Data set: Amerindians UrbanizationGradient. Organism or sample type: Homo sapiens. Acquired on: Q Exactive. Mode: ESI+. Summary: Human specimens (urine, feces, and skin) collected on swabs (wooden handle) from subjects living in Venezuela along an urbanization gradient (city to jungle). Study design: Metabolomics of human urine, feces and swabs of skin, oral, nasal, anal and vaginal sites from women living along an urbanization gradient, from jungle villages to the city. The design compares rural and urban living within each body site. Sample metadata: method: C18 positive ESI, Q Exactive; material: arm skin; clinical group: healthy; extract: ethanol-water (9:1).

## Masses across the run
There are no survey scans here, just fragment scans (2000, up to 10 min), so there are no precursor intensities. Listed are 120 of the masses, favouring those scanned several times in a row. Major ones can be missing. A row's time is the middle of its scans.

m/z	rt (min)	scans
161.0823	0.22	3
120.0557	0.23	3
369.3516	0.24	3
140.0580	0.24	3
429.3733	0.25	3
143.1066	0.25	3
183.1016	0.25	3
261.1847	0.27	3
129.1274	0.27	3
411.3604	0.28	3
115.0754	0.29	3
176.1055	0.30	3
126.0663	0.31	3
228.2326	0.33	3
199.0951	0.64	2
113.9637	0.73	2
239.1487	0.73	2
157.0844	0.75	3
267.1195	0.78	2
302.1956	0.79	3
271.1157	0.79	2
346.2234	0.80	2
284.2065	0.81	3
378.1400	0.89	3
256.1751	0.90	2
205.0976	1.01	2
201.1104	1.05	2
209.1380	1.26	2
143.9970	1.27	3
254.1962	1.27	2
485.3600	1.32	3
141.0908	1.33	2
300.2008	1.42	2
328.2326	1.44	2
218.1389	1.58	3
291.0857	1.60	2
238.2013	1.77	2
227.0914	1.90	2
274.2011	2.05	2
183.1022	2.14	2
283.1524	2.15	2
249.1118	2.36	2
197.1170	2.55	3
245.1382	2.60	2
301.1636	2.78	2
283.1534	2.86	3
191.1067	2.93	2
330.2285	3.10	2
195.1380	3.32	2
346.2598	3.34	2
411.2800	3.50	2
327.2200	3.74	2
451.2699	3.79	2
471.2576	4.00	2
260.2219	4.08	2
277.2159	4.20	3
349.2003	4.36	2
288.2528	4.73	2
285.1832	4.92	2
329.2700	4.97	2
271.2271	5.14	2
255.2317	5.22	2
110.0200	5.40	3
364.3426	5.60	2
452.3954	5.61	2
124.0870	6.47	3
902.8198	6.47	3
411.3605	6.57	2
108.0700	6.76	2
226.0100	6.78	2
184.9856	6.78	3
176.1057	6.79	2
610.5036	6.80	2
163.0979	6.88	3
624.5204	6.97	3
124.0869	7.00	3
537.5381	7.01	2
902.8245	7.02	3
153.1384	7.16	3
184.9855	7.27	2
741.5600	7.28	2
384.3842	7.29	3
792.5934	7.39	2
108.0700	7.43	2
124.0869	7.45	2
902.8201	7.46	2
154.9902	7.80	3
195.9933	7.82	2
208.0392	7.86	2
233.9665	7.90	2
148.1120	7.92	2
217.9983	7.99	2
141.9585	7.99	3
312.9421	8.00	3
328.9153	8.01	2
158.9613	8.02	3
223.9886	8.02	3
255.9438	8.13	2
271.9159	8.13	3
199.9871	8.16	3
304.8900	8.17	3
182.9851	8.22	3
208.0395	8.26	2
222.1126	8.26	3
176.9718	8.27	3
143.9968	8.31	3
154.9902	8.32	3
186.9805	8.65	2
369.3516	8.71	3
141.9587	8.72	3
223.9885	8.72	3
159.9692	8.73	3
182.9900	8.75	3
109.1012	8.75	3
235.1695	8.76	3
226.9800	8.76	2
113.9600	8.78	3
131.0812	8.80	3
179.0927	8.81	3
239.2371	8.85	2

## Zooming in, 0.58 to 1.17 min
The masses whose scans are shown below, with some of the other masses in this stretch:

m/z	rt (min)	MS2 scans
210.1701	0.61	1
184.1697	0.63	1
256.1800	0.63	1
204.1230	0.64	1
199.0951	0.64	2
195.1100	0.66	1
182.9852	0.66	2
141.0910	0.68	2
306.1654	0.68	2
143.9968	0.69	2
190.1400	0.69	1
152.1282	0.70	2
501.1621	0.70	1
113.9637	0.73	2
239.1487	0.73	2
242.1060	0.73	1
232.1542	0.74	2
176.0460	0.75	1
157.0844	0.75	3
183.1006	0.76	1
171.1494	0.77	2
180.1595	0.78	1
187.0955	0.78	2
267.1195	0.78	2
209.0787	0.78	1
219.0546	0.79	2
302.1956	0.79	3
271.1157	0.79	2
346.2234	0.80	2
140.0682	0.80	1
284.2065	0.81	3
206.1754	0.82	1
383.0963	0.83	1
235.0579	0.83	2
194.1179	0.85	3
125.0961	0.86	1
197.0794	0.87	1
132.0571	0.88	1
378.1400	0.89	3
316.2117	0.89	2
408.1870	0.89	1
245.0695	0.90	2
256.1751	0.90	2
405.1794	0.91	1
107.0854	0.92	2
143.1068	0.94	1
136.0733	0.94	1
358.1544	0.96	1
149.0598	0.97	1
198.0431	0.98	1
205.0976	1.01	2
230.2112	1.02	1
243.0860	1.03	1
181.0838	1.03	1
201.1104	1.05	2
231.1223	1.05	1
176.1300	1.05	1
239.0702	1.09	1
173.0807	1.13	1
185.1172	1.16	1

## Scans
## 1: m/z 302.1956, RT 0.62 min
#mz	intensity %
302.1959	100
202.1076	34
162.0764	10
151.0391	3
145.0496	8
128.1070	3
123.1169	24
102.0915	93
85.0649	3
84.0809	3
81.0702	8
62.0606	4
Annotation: [M+H]+ of C15H27NO5; a weak lead is CC1(C)CC(OC(=O)CCC(=O)O)CC(C)(C)N1CCO or something close to it.
Annotated peaks:
- 302.1959 C15H28NO5+ precursor
- 202.1076 C9H16NO4+
- 162.0764 C6H12NO4+
- 145.0496 C6H9O4+
- 123.1169 C9H15+
- 102.0915 C5H12NO+
- 81.0702 C6H9+
- 62.0606 C2H8NO+

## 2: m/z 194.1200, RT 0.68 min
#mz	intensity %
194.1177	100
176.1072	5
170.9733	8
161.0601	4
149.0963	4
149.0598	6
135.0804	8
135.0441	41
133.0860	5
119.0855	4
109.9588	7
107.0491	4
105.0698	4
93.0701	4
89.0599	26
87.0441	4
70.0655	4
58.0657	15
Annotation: C11H16NO2+; most likely C11H15NO2 as [M+H]+. No structure assigned.
Annotated peaks:
- 194.1177 C11H16NO2+ precursor
- 176.1072 C11H14NO+ loss of H2O
- 149.0963 C10H13O+ loss of CH3NO
- 149.0598 C9H9O2+ loss of C2H7N
- 135.0804 C9H11O+ loss of C2H5NO
- 135.0441 C8H7O2+ loss of C3H9N
- 119.0855 C9H11+ loss of C2H5NO2
- 107.0491 C7H7O+ loss of C4H9NO
- 105.0698 C8H9+ loss of C3H7NO2
- 93.0701 C7H9+
- 87.0441 C4H7O2+
- 70.0655 C4H8N+
- 58.0657 C3H8N+

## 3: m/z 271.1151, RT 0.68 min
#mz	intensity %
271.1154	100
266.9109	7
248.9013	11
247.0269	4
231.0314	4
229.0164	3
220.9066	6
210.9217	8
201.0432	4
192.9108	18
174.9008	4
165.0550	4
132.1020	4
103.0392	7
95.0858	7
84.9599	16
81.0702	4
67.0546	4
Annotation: Tentative composition C11H20NaO6+.

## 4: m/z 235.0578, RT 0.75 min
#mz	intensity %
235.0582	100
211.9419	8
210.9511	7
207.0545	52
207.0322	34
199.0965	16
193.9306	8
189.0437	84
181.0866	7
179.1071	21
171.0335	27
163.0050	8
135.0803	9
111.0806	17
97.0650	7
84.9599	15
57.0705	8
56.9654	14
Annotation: Tentative composition C10H12NaO5+. This scan alone may not settle the call. Some main peaks are unassigned, so the spectrum may be mixed.

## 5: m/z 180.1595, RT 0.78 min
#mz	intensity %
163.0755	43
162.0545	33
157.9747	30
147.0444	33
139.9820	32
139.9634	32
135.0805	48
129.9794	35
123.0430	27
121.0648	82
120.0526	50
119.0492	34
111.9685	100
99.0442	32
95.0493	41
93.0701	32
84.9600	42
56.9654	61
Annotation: Tentative composition C8H22NO3+. This ion alone may not settle the call. Some main peaks are unassigned, so the spectrum may be mixed.

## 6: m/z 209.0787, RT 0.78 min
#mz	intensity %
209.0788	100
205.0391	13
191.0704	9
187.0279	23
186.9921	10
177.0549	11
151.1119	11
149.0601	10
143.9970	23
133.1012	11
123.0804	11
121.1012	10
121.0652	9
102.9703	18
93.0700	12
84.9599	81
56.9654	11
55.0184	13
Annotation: Composition C9H14NaO4+; not identified further. This ion alone may not settle the call. Some main peaks are unassigned, so the spectrum may be mixed.

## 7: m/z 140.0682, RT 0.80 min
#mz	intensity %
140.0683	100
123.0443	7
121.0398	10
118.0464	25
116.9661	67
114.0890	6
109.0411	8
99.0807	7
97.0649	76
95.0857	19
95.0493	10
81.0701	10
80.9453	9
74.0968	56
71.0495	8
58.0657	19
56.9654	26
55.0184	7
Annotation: Composition C5H11NNaO2+; not identified further. This ion alone may not settle the call. Some main peaks are unassigned, so the spectrum may be mixed.

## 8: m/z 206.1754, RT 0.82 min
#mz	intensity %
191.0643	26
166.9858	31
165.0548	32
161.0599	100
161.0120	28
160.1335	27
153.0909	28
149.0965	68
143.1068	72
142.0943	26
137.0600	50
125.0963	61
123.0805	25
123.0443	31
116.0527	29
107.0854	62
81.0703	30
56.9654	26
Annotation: Tentative composition C10H24NO3+. Some main peaks are unassigned, so the spectrum may be mixed.

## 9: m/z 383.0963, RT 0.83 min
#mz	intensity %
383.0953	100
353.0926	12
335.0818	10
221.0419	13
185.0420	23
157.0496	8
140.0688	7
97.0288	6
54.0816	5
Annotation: C15H20NaO10+; most likely C15H20O10 as [M+Na]+. No structure assigned. This scan alone may not settle the call.
Annotated peaks:
- 383.0953 C15H20NaO10+ precursor
- 221.0419 C9H10NaO5+
- 185.0420 C6H10NaO5+
- 157.0496 C7H9O4+
- 97.0288 C5H5O2+

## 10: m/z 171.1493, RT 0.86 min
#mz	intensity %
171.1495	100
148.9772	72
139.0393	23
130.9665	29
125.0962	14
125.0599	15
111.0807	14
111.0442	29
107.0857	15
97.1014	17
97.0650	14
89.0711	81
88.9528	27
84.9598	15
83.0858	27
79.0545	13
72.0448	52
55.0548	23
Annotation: [M+H]+ of C9H18N2O; a weak lead is 3-Cyclohexyl-1,1-dimethylurea, CN(C)C(=O)NC1CCCCC1 or something close to it.
Ranked candidates for C9H18N2O [M+H]+:
- 3-Cyclohexyl-1,1-dimethylurea, CN(C)C(=O)NC1CCCCC1 0.30
- none of these 0.70
Annotated peaks:
- 171.1495 C9H19N2O+ precursor
- 125.0962 C8H13O+ loss of CH6N2
- 111.0807 C7H11O+ loss of C2H8N2
- 107.0857 C8H11+
- 97.1014 C7H13+ loss of C2H6N2O
- 97.0650 C6H9O+ loss of C3H10N2
- 89.0711 C3H9N2O+ loss of C6H10
- 83.0858 C6H11+ loss of C3H8N2O
- 79.0545 C6H7+
- 72.0448 C3H6NO+ loss of C6H13N
- 55.0548 C4H7+

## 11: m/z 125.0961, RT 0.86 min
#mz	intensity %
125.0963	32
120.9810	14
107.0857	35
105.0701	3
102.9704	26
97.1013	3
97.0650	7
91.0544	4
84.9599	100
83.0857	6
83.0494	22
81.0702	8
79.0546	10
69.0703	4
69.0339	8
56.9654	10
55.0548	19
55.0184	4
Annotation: C8H13O+; most likely C8H12O as [M+H]+. No structure assigned. Some main peaks are unassigned, so the spectrum may be mixed.

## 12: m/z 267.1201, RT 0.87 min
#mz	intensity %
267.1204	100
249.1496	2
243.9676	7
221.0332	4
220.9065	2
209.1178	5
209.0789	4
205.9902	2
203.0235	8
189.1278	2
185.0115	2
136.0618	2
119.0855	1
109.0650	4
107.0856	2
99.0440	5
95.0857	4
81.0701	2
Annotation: C12H20NaO5+; most likely C12H20O5 as [M+Na]+. No structure assigned. This ion alone may not settle the call.
Annotated peaks:
- 267.1204 C12H20NaO5+ precursor
- 209.1178 C12H17O3+
- 209.0789 C9H14NaO4+ loss of C3H6O
- 119.0855 C9H11+
- 109.0650 C7H9O+
- 107.0856 C8H11+
- 99.0440 C5H7O2+
- 95.0857 C7H11+
- 81.0701 C6H9+

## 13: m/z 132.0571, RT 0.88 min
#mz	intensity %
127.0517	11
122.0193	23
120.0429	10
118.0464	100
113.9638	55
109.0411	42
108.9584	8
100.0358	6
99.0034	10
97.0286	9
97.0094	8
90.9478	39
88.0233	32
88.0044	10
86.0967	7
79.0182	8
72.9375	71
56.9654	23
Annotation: Small ions: 79.0182 C5H3O+. Formula: undetermined. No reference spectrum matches.

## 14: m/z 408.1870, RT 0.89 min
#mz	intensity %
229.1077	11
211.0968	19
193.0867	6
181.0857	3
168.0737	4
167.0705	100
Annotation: [M+NH4]+ of C17H26O10; a weak lead is COc1cc(CC(O)CO)cc(OC)c1OC1OC(CO)C(O)C(O)C1O or something close to it.
Annotated peaks:
- 229.1077 C11H17O5+
- 211.0968 C11H15O4+
- 193.0867 C11H13O3+
- 167.0705 C9H11O3+

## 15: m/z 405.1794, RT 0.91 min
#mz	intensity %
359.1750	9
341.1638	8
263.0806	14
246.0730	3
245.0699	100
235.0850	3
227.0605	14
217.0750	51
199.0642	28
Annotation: Ranked ion formulas (unconfirmed): C16H29N4O6S+, score 0.17. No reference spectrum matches.

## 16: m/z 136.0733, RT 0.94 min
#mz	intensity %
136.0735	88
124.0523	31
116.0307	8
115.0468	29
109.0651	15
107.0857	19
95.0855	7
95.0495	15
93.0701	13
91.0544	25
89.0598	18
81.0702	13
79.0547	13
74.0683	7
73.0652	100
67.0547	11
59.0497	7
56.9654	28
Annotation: Composition C6H11NNaO+; not identified further. This ion alone may not settle the call.

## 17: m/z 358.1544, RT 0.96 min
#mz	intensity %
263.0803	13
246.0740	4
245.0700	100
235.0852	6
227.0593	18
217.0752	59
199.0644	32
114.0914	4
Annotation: Formula: undetermined. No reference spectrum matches.

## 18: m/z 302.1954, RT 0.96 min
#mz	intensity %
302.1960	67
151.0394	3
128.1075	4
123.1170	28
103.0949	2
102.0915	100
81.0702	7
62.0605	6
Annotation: Tentatively CC1(C)CC(OC(=O)CCC(=O)O)CC(C)(C)N1CCO (C15H27NO5, [M+H]+).
Ranked candidates for C15H27NO5 [M+H]+:
- CC1(C)CC(OC(=O)CCC(=O)O)CC(C)(C)N1CCO 0.65
- CC1(C)CC(O)CC(C)(C)N1CCOC(=O)CCC(=O)O 0.05
- CCON1C(C)(C)CC(OC(=O)CCC(=O)O)CC1(C)C 0.04
- CC(O)N1C(C)(C)CC(OC(=O)CCC(=O)O)CC1(C)C 0.03
- none of these 0.23
Annotated peaks:
- 302.1960 C15H28NO5+ precursor
- 123.1170 C9H15+
- 102.0915 C5H12NO+
- 81.0702 C6H9+
- 62.0605 C2H8NO+

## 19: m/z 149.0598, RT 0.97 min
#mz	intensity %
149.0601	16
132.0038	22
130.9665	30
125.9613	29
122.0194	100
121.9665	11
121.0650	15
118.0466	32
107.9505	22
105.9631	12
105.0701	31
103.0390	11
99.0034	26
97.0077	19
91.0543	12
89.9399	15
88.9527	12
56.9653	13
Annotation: Composition C9H9O2+; not identified further. This scan alone may not settle the call. Some main peaks are unassigned, so the spectrum may be mixed.

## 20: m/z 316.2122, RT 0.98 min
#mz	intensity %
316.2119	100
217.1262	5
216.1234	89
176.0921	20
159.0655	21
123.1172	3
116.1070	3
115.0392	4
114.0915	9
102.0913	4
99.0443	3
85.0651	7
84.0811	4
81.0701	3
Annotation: Tentatively COC(=O)CCC(=O)OCCN1C(C)(C)CC(O)CC1(C)C (C16H29NO5, [M+H]+).
Ranked candidates for C16H29NO5 [M+H]+:
- COC(=O)CCC(=O)OCCN1C(C)(C)CC(O)CC1(C)C 0.65
- C=C(CC(=O)OC)OOCCN1C(C)(C)CC(O)CC1(C)C 0.06
- COC(=O)CCC(=O)OCCN1C(C)(C)CCC(O)C1(C)C 0.03
- none of these 0.26
Annotated peaks:
- 316.2119 C16H30NO5+ precursor
- 216.1234 C10H18NO4+
- 176.0921 C7H14NO4+
- 159.0655 C7H11O4+
- 115.0392 C5H7O3+
- 114.0915 C6H12NO+
- 102.0913 C5H12NO+
- 85.0651 C5H9O+
- 84.0811 C5H10N+

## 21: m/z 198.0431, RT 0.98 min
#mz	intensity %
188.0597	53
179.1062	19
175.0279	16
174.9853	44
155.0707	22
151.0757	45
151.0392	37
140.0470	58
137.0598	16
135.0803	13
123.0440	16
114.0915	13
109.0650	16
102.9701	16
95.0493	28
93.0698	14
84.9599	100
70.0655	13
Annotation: Small ions: 93.0698 C7H9+, 70.0655 C4H8N+. Formula: undetermined. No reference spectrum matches.

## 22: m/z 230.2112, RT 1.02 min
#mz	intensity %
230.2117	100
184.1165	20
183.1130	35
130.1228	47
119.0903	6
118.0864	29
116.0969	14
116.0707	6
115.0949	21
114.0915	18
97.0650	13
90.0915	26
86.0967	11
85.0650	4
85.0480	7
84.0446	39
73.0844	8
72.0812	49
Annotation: Tentative composition C13H28NO2+.
Annotated peaks:
- 230.2117 C13H28NO2+ precursor
- 130.1228 C7H16NO+
- 118.0864 C5H12NO2+
- 116.0707 C5H10NO2+
- 114.0915 C6H12NO+
- 97.0650 C6H9O+
- 90.0915 C4H12NO+
- 86.0967 C5H12N+
- 85.0650 C5H9O+
- 84.0446 C4H6NO+
- 72.0812 C4H10N+

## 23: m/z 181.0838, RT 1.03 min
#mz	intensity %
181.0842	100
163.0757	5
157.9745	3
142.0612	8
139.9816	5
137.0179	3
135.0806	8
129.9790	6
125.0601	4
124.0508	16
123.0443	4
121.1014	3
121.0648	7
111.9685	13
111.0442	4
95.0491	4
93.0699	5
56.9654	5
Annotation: Tentative composition C8H14NaO3+. This spectrum alone may not be enough to confirm it.

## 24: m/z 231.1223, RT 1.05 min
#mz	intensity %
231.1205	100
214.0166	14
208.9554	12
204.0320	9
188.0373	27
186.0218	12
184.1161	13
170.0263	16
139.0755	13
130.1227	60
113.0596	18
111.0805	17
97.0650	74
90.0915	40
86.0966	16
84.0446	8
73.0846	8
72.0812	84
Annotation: Small ions: 90.0915 C4H12NO+, 86.0966 C5H12N+, 84.0446 C4H6NO+, 72.0812 C4H10N+. Formula: undetermined. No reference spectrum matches.

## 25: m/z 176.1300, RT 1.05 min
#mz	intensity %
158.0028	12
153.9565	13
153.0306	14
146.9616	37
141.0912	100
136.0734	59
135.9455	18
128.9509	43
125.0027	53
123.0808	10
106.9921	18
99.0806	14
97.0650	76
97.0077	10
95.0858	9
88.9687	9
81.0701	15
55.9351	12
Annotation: Formula: undetermined. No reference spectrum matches.

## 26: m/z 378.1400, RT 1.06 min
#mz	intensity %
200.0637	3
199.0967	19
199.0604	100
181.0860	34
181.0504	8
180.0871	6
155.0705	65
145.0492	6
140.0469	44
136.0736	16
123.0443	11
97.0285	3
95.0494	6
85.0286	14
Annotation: This mass peaks at the same time as that of scan 9, and together they fit one molecule, C15H20O10, as [M+Na]+ there and [M+NH4]+ here. Glucosyringic acid, COc1cc(C(=O)O)cc(OC)c1OC1OC(CO)C(O)C(O)C1O or a close isomer (C15H20O10, [M+NH4]+).
Ranked candidates for C15H20O10 [M+NH4]+:
- Glucosyringic acid, COc1cc(C(=O)O)cc(OC)c1OC1OC(CO)C(O)C(O)C1O 0.35
- Benzoic acid + 1O, 2MeO, O-Hex, COc1cc(C(=O)OC2OC(CO)C(O)C(O)C2O)cc(OC)c1O 0.18
- none of these 0.47
Annotated peaks:
- 199.0967 C10H15O4+
- 199.0604 C9H11O5+
- 181.0860 C10H13O3+
- 181.0504 C9H9O4+
- 180.0871 C6H14NO5+
- 155.0705 C8H11O3+
- 145.0492 C6H9O4+
- 140.0469 C7H8O3+•
- 123.0443 C7H7O2+
- 95.0494 C6H7O+
- 85.0286 C4H5O2+

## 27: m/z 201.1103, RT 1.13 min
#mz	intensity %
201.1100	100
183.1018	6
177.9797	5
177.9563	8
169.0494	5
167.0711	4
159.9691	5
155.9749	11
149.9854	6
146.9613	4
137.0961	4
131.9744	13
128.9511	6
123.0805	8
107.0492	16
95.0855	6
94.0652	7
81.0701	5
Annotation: Tentative composition C13H14NO+. The selected precursor is its M+1 isotope peak.

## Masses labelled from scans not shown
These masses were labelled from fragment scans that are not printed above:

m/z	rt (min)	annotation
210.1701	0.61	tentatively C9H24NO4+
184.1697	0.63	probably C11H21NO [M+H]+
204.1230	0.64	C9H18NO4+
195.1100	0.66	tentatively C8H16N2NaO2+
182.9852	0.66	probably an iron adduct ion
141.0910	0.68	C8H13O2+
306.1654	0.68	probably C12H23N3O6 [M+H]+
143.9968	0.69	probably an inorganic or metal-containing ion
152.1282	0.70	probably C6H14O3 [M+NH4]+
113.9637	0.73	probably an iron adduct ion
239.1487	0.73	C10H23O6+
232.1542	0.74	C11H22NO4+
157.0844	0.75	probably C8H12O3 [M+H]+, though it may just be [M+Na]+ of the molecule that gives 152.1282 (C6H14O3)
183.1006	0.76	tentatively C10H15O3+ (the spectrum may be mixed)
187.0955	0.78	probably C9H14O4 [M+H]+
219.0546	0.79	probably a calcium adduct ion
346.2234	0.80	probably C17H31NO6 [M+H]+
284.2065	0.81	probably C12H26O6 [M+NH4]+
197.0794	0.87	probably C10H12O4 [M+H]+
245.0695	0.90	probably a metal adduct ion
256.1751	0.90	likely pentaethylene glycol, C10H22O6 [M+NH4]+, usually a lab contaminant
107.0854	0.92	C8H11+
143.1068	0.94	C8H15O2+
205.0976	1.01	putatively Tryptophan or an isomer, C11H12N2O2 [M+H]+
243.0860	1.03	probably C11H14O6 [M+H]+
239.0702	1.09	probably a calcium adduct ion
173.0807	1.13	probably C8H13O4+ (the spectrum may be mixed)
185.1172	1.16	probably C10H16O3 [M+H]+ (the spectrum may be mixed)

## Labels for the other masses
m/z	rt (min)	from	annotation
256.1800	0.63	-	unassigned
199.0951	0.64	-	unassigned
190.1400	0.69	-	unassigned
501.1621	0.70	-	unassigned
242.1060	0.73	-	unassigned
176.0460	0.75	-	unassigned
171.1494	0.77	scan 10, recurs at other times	tentatively 3-Cyclohexyl-1,1-dimethylurea or an isomer, C9H18N2O [M+H]+ (perhaps background, or a peak's tail)
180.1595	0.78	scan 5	tentatively C8H22NO3+ (the spectrum may be mixed)
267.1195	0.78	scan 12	probably C12H20O5 [M+Na]+
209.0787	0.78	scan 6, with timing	probably [M+Na]+ of the molecule that gives 187.0955 (C9H14O4)
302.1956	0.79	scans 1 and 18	tentatively CC1(C)CC(OC(=O)CCC(=O)O)CC(C)(C)N1CCO or an isomer, C15H27NO5 [M+H]+, usually a lab contaminant
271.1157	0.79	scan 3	tentatively C11H20NaO6+
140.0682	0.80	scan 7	probably C5H11NNaO2+ (the spectrum may be mixed)
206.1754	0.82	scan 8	tentatively C10H24NO3+ (the spectrum may be mixed)
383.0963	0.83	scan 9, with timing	probably [M+Na]+ of the molecule that gives 378.1400 (Glucosyringic acid or an isomer)
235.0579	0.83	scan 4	tentatively C10H12NaO5+ (the spectrum may be mixed)
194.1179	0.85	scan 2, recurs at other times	probably C11H15NO2 [M+H]+ (perhaps background, or a peak's tail)
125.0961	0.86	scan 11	probably C8H12O [M+H]+ (the spectrum may be mixed)
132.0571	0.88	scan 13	unassigned
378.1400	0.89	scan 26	Glucosyringic acid or an isomer, C15H20O10 [M+NH4]+
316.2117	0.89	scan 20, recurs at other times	tentatively COC(=O)CCC(=O)OCCN1C(C)(C)CC(O)CC1(C)C, C16H29NO5 [M+H]+, usually a lab contaminant (perhaps background, or a peak's tail)
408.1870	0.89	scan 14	tentatively COc1cc(CC(O)CO)cc(OC)c1OC1OC(CO)C(O)C(O)C1O or an isomer, C17H26O10 [M+NH4]+
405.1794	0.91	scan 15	unassigned
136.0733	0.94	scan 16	probably C6H11NNaO+
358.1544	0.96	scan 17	unassigned
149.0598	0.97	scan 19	probably C9H9O2+ (the spectrum may be mixed)
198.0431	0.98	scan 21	unassigned
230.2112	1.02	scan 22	tentatively C13H28NO2+
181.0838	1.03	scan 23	tentatively C8H14NaO3+
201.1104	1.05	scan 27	perhaps an isotope peak of C13H14NO+
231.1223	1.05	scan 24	unassigned
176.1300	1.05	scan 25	unassigned

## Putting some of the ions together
- At 0.78 min, 2 masses probably come from one molecule, C9H14O4: 187.0955 [M+H]+ and 209.0787 [M+Na]+.
- At 0.89 min, 2 masses probably come from one molecule, Glucosyringic acid or an isomer (C15H20O10): 378.1400 [M+NH4]+ and 383.0963 [M+Na]+.